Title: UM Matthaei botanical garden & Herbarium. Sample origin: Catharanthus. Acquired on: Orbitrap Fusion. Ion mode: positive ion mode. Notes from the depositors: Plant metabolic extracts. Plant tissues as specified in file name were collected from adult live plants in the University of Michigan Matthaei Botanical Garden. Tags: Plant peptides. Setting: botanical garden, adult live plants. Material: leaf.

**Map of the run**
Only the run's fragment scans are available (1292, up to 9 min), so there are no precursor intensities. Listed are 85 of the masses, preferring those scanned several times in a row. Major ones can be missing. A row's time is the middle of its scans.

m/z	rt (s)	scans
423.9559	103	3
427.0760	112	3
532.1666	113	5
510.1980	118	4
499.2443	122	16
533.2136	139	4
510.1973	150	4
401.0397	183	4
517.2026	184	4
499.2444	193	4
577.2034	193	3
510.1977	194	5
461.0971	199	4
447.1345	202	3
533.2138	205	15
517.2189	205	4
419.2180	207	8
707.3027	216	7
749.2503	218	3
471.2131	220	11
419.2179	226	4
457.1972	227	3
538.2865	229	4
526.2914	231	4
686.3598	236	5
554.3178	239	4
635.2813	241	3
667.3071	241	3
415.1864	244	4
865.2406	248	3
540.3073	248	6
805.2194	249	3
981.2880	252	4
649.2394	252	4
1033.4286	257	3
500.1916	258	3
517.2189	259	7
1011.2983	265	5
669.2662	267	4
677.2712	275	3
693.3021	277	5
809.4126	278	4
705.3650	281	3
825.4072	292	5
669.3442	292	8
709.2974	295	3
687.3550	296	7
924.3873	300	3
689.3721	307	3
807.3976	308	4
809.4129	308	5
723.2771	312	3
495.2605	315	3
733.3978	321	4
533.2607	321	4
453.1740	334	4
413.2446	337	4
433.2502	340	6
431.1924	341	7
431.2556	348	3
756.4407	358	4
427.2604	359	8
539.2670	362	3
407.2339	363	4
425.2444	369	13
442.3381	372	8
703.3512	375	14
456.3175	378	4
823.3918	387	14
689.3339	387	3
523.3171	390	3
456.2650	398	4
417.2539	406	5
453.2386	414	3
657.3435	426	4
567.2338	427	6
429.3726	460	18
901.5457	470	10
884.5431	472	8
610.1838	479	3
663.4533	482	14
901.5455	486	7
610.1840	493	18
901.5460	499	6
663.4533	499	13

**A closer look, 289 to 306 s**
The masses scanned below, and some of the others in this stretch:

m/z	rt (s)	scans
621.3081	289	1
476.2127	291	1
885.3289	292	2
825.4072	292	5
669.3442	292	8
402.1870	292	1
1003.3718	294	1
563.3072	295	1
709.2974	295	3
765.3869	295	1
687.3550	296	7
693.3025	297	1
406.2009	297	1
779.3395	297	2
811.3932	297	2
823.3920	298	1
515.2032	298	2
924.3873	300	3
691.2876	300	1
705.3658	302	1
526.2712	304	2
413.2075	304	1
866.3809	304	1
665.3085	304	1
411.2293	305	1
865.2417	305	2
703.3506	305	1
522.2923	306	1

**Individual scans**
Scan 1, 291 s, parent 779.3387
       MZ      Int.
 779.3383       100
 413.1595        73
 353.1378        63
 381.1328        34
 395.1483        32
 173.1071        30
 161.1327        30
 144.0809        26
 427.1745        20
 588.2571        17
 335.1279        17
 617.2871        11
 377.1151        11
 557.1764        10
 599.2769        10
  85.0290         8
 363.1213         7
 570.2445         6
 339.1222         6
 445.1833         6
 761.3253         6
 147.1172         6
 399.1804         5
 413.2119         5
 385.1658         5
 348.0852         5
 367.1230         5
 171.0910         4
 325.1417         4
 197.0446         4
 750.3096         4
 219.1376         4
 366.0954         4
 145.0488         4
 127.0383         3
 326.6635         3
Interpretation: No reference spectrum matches. Formula: undetermined. Precursor loses C6H10O5 to 617.2871, C6H12O6 to 599.2769. By mass alone: 173.1071 C11H13N2+, 171.0910 C11H11N2+, 161.1327 C12H17+, 147.1172 C11H15+, 144.0809 C10H10N+, 85.0290 C4H5O2+.

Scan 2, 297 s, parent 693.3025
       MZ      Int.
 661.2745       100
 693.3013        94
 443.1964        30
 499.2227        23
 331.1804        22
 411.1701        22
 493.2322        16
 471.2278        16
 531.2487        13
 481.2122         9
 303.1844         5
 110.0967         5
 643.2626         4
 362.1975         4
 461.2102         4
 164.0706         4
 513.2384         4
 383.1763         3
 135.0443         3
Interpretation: Ion formula probably C37H45N2O11+.
Peaks:
  110.0967 C7H12N+
  303.1844 C21H23N2+
  331.1804 C22H23N2O+
  362.1975 C20H28NO5+
  411.1701 C26H23N2O3+
  443.1964 C27H27N2O4+
  471.2278 C29H31N2O4+
  481.2122 C30H29N2O4+
  493.2322 C28H33N2O6+
  499.2227 C30H31N2O5+
  531.2487 C31H35N2O6+
  643.2626 C36H39N2O9+
  661.2745 C36H41N2O10+
  693.3013 precursor
Ranked candidates for C37H46N2O12 [M+H-H2O]+:
  3-Aminorifamycin S, COC1C=COC2(C)Oc3c(C)c(O)c4c(c3C2=O)C(=O)C(N)=C(NC(=O)C(C)=CC=CC(C)C(O)C(C)C(O)C(C)C(OC(C)=O)C1C)C4=O 31%
  COC1C=COC2(C)Oc3c(C)c(O)c4c(c3C2=NO)C(=O)C=C(NC(=O)C(C)=CC=CC(C)C(O)C(C)C(O)C(C)C(OC(C)=O)C1C)C4=O 4%
  other 65%

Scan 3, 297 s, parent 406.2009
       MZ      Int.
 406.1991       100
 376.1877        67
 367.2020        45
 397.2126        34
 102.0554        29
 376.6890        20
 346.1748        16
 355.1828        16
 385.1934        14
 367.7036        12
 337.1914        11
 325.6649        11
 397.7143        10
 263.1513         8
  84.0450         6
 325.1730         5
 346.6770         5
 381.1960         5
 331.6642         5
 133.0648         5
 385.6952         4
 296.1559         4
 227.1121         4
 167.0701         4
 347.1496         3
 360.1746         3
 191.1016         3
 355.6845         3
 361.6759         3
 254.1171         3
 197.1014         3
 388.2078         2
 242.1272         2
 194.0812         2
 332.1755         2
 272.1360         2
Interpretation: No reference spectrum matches. Formula: undetermined. By mass alone: 102.0554 C4H8NO2+, 84.0450 C4H6NO+.

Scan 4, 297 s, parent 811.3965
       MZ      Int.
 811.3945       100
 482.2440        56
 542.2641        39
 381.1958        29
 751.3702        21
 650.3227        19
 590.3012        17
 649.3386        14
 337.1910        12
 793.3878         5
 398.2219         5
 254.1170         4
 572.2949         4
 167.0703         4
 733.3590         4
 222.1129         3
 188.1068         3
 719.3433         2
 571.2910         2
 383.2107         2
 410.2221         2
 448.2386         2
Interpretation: Ion C45H55N4O10+, likely [M+H]+ of C45H54N4O10; structure open.
Peaks:
  167.0703 C9H11O3+
  188.1068 C12H14NO+
  222.1129 C12H16NO3+
  254.1170 C16H16NO2+
  337.1910 C21H25N2O2+
  381.1958 C26H25N2O+
  398.2219 C26H28N3O+
  482.2440 C30H32N3O3+
  542.2641 C32H36N3O5+
  590.3012 C37H40N3O4+
  649.3386 C39H45N4O5+
  650.3227 C39H44N3O6+
  733.3590 C43H49N4O7+
  751.3702 C43H51N4O8+
  811.3945 precursor
Ranked candidates for C45H54N4O10 [M+H]+:
  CCC(=O)CC1CNCCc2c([nH]c3ccccc23)C(C(=O)OC)(c2cc3c(cc2OC)N(C=O)C2C(O)(C(=O)OC)C(OC(C)=O)C4(CC)C=CCN5CCC32C54)C1 12%
  CCC12C=CCN3CCC4(c5cc(C6(C(=O)OC)CC7CN8CCC9(C6=Nc6ccccc69)C7C(O)(CO)C8)c(OC)cc5N(C)C4C(O)(C(=O)OC)C1OC(C)=O)C32 10%
  CCC(=O)CN1CCCC(C(=O)OC)(c2cc3c(cc2OC)N(C=O)C2C(O)(C(=O)OC)C(OC(C)=O)C4(CC)C=CCN5CCC32C54)c2[nH]c3ccccc3c2CC1 6%
  other 72%

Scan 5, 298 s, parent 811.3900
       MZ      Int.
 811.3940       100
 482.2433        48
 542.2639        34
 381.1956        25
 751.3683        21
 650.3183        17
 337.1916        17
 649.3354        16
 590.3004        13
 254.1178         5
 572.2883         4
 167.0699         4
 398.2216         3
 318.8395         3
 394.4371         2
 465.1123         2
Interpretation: Ion C45H55N4O10+, likely [M+H]+ of C45H54N4O10; structure open.
Peaks:
  167.0699 C9H11O3+
  254.1178 C16H16NO2+
  337.1916 C21H25N2O2+
  381.1956 C26H25N2O+
  398.2216 C26H28N3O+
  482.2433 C30H32N3O3+
  542.2639 C32H36N3O5+
  590.3004 C37H40N3O4+
  649.3354 C38H49O9+
  650.3183 C36H46N2O9+•
  751.3683 C43H51N4O8+
  811.3940 precursor
Ranked candidates for C45H54N4O10 [M+H]+:
  CCC(=O)CC1CNCCc2c([nH]c3ccccc23)C(C(=O)OC)(c2cc3c(cc2OC)N(C=O)C2C(O)(C(=O)OC)C(OC(C)=O)C4(CC)C=CCN5CCC32C54)C1 12%
  CCC12C=CCN3CCC4(c5cc(C6(C(=O)OC)CC7CN8CCC9(C6=Nc6ccccc69)C7C(O)(CO)C8)c(OC)cc5N(C)C4C(O)(C(=O)OC)C1OC(C)=O)C32 10%
  CCC(=O)CN1CCCC(C(=O)OC)(c2cc3c(cc2OC)N(C=O)C2C(O)(C(=O)OC)C(OC(C)=O)C4(CC)C=CCN5CCC32C54)c2[nH]c3ccccc3c2CC1 6%
  other 72%

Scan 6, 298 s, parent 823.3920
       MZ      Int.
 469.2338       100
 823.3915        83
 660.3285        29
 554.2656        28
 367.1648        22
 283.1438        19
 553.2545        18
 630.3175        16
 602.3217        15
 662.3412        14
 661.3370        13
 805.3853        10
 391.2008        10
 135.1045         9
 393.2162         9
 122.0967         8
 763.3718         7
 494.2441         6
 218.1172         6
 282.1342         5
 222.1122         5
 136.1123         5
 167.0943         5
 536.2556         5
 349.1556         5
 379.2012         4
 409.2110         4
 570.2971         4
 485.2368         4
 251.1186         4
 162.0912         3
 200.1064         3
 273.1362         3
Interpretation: Ion C46H55N4O10+, likely [M+H]+ of C46H54N4O10; structure open.
Peaks:
  122.0967 C8H12N+
  136.1123 C9H14N+
  218.1172 C13H16NO2+
  222.1122 C12H16NO3+
  282.1342 C14H20NO5+
  283.1438 C17H19N2O2+
  367.1648 C21H23N2O4+
  379.2012 C23H27N2O3+
  391.2008 C24H27N2O3+
  393.2162 C24H29N2O3+
  409.2110 C24H29N2O4+
  469.2338 C26H33N2O6+
  494.2441 C31H32N3O3+
  536.2556 C33H34N3O4+
  553.2545 C30H37N2O8+
  554.2656 C33H36N3O5+
  602.3217 C35H44N3O6+
  630.3175 C36H44N3O7+
  660.3285 C37H46N3O8+
  763.3718 C44H51N4O8+
  805.3853 C46H53N4O9+
  823.3915 precursor
Ranked candidates for C46H54N4O10 [M+H]+:
  CCC1=CN(C=O)CCc2c([nH]c3ccccc23)C(C(=O)OC)(c2cc3c(cc2OC)N(C)C2C(O)(C(=O)OC)C(OC(C)=O)C4(CC)C=CCN5CCC32C54)CC(=O)C1 16%
  CCC1=CC2CN(C1)Cc1c([nH]c3ccc(C(=O)O)cc13)C(C(=O)OC)(c1cc3c(cc1OC)N(C)C1C(O)(C(=O)OC)C(OC(C)=O)C4(CC)CC=CN5CCC31C54)C2 15%
  CCC12CN3CCc4c([nH]c5ccccc45)C(C(=O)OC)(c4cc5c(cc4OC)N(C)C4C(O)(C(=O)OC)C(OC(C)=O)C6(CC)C=CCN7CCC54C76)CC(C3=O)C1O2 6%
  other 63%

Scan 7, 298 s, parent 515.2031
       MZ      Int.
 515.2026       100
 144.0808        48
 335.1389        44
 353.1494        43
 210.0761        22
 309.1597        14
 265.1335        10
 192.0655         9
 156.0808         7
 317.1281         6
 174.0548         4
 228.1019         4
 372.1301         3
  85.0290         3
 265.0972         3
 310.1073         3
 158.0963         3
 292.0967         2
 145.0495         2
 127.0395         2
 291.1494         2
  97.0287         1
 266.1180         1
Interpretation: Ion C26H31N2O9+, likely [M+H]+ of C26H30N2O9; structure open.
Peaks:
  85.0290 C4H5O2+
  144.0808 C10H10N+
  145.0495 C6H9O4+
  156.0808 C11H10N+
  158.0963 C11H12N+
  174.0548 C10H8NO2+
  192.0655 C10H10NO3+
  210.0761 C10H12NO4+
  228.1019 C14H14NO2+
  265.0972 C16H13N2O2+
  265.1335 C17H17N2O+
  292.0967 C18H14NO3+
  309.1597 C19H21N2O2+
  310.1073 C18H16NO4+
  317.1281 C20H17N2O2+
  335.1389 C20H19N2O3+
  353.1494 C20H21N2O4+
  372.1301 C16H22NO9+
  515.2026 precursor

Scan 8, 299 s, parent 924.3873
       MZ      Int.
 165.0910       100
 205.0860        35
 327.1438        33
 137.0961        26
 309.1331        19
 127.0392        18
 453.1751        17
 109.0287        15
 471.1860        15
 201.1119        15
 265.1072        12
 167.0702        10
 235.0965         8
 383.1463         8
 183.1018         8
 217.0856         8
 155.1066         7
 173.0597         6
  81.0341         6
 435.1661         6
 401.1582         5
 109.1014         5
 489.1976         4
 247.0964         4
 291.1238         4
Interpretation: Ion C44H62NO20+, likely [M+NH4]+ of C44H58O20; structure open.
Peaks:
  81.0341 C5H5O+
  109.0287 C6H5O2+
  109.1014 C8H13+
  127.0392 C6H7O3+
  137.0961 C9H13O+
  155.1066 C9H15O2+
  165.0910 C10H13O2+
  167.0702 C9H11O3+
  173.0597 C11H9O2+
  183.1018 C10H15O3+
  201.1119 C10H17O4+
  205.0860 C12H13O3+
  217.0856 C13H13O3+
  235.0965 C13H15O4+
  247.0964 C14H15O4+
  265.1072 C14H17O5+
  309.1331 C16H21O6+
  327.1438 C16H23O7+
  401.1582 C22H25O7+
  435.1661 C22H27O9+
  453.1751 C22H29O10+
  471.1860 C22H31O11+
  489.1976 C22H33O12+

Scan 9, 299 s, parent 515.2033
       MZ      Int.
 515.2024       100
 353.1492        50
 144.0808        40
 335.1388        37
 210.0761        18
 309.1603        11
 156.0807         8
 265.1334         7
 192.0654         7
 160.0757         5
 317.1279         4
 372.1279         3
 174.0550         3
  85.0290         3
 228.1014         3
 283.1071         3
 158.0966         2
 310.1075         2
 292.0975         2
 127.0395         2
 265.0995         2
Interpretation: Ion C26H31N2O9+, likely [M+H]+ of C26H30N2O9; structure open.
Peaks:
  85.0290 C4H5O2+
  144.0808 C10H10N+
  156.0807 C11H10N+
  158.0966 C11H12N+
  160.0757 C10H10NO+
  174.0550 C10H8NO2+
  192.0654 C10H10NO3+
  210.0761 C10H12NO4+
  228.1014 C14H14NO2+
  265.1334 C17H17N2O+
  283.1071 C16H15N2O3+
  292.0975 C18H14NO3+
  309.1603 C19H21N2O2+
  310.1075 C18H16NO4+
  317.1279 C20H17N2O2+
  335.1388 C20H19N2O3+
  353.1492 C20H21N2O4+
  372.1279 C16H22NO9+
  515.2024 precursor

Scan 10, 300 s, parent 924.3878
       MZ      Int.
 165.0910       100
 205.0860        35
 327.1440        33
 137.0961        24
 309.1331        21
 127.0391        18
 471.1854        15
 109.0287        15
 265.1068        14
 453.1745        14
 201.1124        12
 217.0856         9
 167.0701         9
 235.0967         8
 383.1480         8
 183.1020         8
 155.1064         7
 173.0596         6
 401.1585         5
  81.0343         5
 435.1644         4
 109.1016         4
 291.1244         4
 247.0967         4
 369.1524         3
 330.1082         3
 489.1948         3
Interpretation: Ion C44H62NO20+, likely [M+NH4]+ of C44H58O20; structure open.
Peaks:
  81.0343 C5H5O+
  109.0287 C6H5O2+
  109.1016 C8H13+
  127.0391 C6H7O3+
  137.0961 C9H13O+
  155.1064 C9H15O2+
  165.0910 C10H13O2+
  167.0701 C9H11O3+
  173.0596 C11H9O2+
  183.1020 C10H15O3+
  201.1124 C10H17O4+
  205.0860 C12H13O3+
  217.0856 C13H13O3+
  235.0967 C13H15O4+
  247.0967 C14H15O4+
  265.1068 C14H17O5+
  291.1244 C16H19O5+
  309.1331 C16H21O6+
  327.1440 C16H23O7+
  383.1480 C22H23O6+
  401.1585 C22H25O7+
  435.1644 C22H27O9+
  453.1745 C22H29O10+
  471.1854 C22H31O11+

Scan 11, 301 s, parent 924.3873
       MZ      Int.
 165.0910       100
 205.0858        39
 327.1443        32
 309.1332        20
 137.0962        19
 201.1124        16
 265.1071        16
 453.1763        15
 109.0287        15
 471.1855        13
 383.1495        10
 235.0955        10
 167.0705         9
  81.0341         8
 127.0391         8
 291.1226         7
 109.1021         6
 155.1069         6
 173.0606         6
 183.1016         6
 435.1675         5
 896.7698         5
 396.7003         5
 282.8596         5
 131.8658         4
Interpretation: Ion C44H62NO20+, likely [M+NH4]+ of C44H58O20; structure open.
Peaks:
  81.0341 C5H5O+
  109.0287 C6H5O2+
  109.1021 C8H13+
  127.0391 C6H7O3+
  137.0962 C9H13O+
  155.1069 C9H15O2+
  165.0910 C10H13O2+
  167.0705 C9H11O3+
  173.0606 C11H9O2+
  183.1016 C10H15O3+
  201.1124 C10H17O4+
  205.0858 C12H13O3+
  235.0955 C13H15O4+
  265.1071 C14H17O5+
  291.1226 C16H19O5+
  309.1332 C16H21O6+
  327.1443 C16H23O7+
  383.1495 C22H23O6+
  453.1763 C22H29O10+
  471.1855 C22H31O11+

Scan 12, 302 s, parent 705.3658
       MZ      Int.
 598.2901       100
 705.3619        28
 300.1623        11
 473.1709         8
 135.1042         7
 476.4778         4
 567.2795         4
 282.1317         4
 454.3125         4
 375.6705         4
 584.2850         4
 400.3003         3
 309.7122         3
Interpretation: Ion formula probably C42H49N4O6+. Another ion of the same compound would help confirm this.
Peaks:
  300.1623 C21H20N2+•
  473.1709 C27H25N2O6+
  598.2901 C35H40N3O6+
  705.3619 precursor

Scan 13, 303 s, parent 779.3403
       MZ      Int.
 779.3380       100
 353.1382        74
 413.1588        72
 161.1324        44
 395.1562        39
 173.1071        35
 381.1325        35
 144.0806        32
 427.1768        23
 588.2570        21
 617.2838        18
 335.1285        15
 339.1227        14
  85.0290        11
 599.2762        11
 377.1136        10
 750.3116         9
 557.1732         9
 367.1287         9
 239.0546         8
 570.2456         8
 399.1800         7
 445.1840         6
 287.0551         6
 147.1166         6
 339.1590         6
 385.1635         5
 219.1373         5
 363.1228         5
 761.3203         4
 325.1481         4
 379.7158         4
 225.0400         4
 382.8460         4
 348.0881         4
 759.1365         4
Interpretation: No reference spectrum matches. Formula: undetermined. Precursor loses C6H12O6 to 599.2762. By mass alone: 173.1071 C11H13N2+, 161.1324 C12H17+, 147.1166 C11H15+, 144.0806 C10H10N+, 85.0290 C4H5O2+.

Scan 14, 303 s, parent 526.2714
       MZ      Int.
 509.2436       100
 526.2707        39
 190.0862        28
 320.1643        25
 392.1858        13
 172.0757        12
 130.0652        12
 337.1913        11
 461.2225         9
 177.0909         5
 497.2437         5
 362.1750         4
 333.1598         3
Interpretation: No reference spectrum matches. Ranked ion formulas (unconfirmed): C32H36N3O4+ 0.33; C27H41N3NaO4S+ 0.30; C29H37FN3O5+ 0.15. Precursor loses NH3 to 509.2436. By mass alone: 130.0652 C9H8N+.

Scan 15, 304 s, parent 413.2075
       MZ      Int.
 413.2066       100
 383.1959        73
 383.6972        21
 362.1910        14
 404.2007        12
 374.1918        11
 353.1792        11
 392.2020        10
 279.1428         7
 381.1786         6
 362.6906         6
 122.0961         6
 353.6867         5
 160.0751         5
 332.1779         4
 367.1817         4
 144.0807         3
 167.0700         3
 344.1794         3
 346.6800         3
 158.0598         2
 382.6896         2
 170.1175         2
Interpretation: Ion formula probably C23H29N2O5+.

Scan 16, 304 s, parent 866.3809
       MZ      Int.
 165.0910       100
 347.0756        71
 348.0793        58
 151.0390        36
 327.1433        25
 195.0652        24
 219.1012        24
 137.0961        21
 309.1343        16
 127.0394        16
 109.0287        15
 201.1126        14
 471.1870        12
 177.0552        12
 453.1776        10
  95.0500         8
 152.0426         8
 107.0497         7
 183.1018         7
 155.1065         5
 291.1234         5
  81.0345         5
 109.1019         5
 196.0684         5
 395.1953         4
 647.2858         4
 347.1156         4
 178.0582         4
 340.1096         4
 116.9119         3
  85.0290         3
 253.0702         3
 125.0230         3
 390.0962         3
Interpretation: Ion formula probably C42H60NO18+.
Peaks:
  81.0345 C5H5O+
  95.0500 C6H7O+
  107.0497 C7H7O+
  109.0287 C6H5O2+
  109.1019 C8H13+
  127.0394 C6H7O3+
  137.0961 C9H13O+
  151.0390 C8H7O3+
  155.1065 C9H15O2+
  165.0910 C10H13O2+
  177.0552 C10H9O3+
  183.1018 C10H15O3+
  195.0652 C10H11O4+
  201.1126 C10H17O4+
  219.1012 C13H15O3+
  291.1234 C16H19O5+
  309.1343 C16H21O6+
  327.1433 C16H23O7+
  347.0756 C17H15O8+
  453.1776 C22H29O10+
  471.1870 C22H31O11+

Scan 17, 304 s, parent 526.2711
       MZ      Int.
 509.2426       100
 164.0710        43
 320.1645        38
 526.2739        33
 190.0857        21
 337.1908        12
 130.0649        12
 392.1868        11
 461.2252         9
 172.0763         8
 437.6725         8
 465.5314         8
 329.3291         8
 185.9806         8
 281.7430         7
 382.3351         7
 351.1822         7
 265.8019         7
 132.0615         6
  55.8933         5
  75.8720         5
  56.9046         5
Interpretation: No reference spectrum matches. Ranked ion formulas (unconfirmed): C32H36N3O4+ 0.35. By mass alone: 130.0649 C9H8N+.

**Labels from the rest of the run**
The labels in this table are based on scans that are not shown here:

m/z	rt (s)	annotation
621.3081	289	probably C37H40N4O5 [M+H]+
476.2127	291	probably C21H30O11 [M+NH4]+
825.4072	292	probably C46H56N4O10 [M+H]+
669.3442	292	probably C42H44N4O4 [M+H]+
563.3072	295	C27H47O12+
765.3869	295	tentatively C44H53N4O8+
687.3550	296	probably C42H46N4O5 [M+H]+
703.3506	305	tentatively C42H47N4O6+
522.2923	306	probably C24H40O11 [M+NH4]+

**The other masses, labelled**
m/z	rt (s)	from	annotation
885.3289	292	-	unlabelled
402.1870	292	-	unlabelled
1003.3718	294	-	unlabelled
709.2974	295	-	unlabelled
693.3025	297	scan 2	tentatively C37H45N2O11+
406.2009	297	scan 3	unlabelled
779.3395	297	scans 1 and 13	unlabelled
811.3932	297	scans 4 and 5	probably C45H54N4O10 [M+H]+
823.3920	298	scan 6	probably C46H54N4O10 [M+H]+
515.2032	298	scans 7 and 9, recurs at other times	probably C26H30N2O9 [M+H]+ (perhaps background, or a peak's tail)
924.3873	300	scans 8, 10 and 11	probably C44H58O20 [M+NH4]+
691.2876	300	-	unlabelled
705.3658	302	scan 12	tentatively C42H49N4O6+
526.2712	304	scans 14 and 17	unlabelled
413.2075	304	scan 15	tentatively C23H29N2O5+
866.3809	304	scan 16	tentatively C42H60NO18+
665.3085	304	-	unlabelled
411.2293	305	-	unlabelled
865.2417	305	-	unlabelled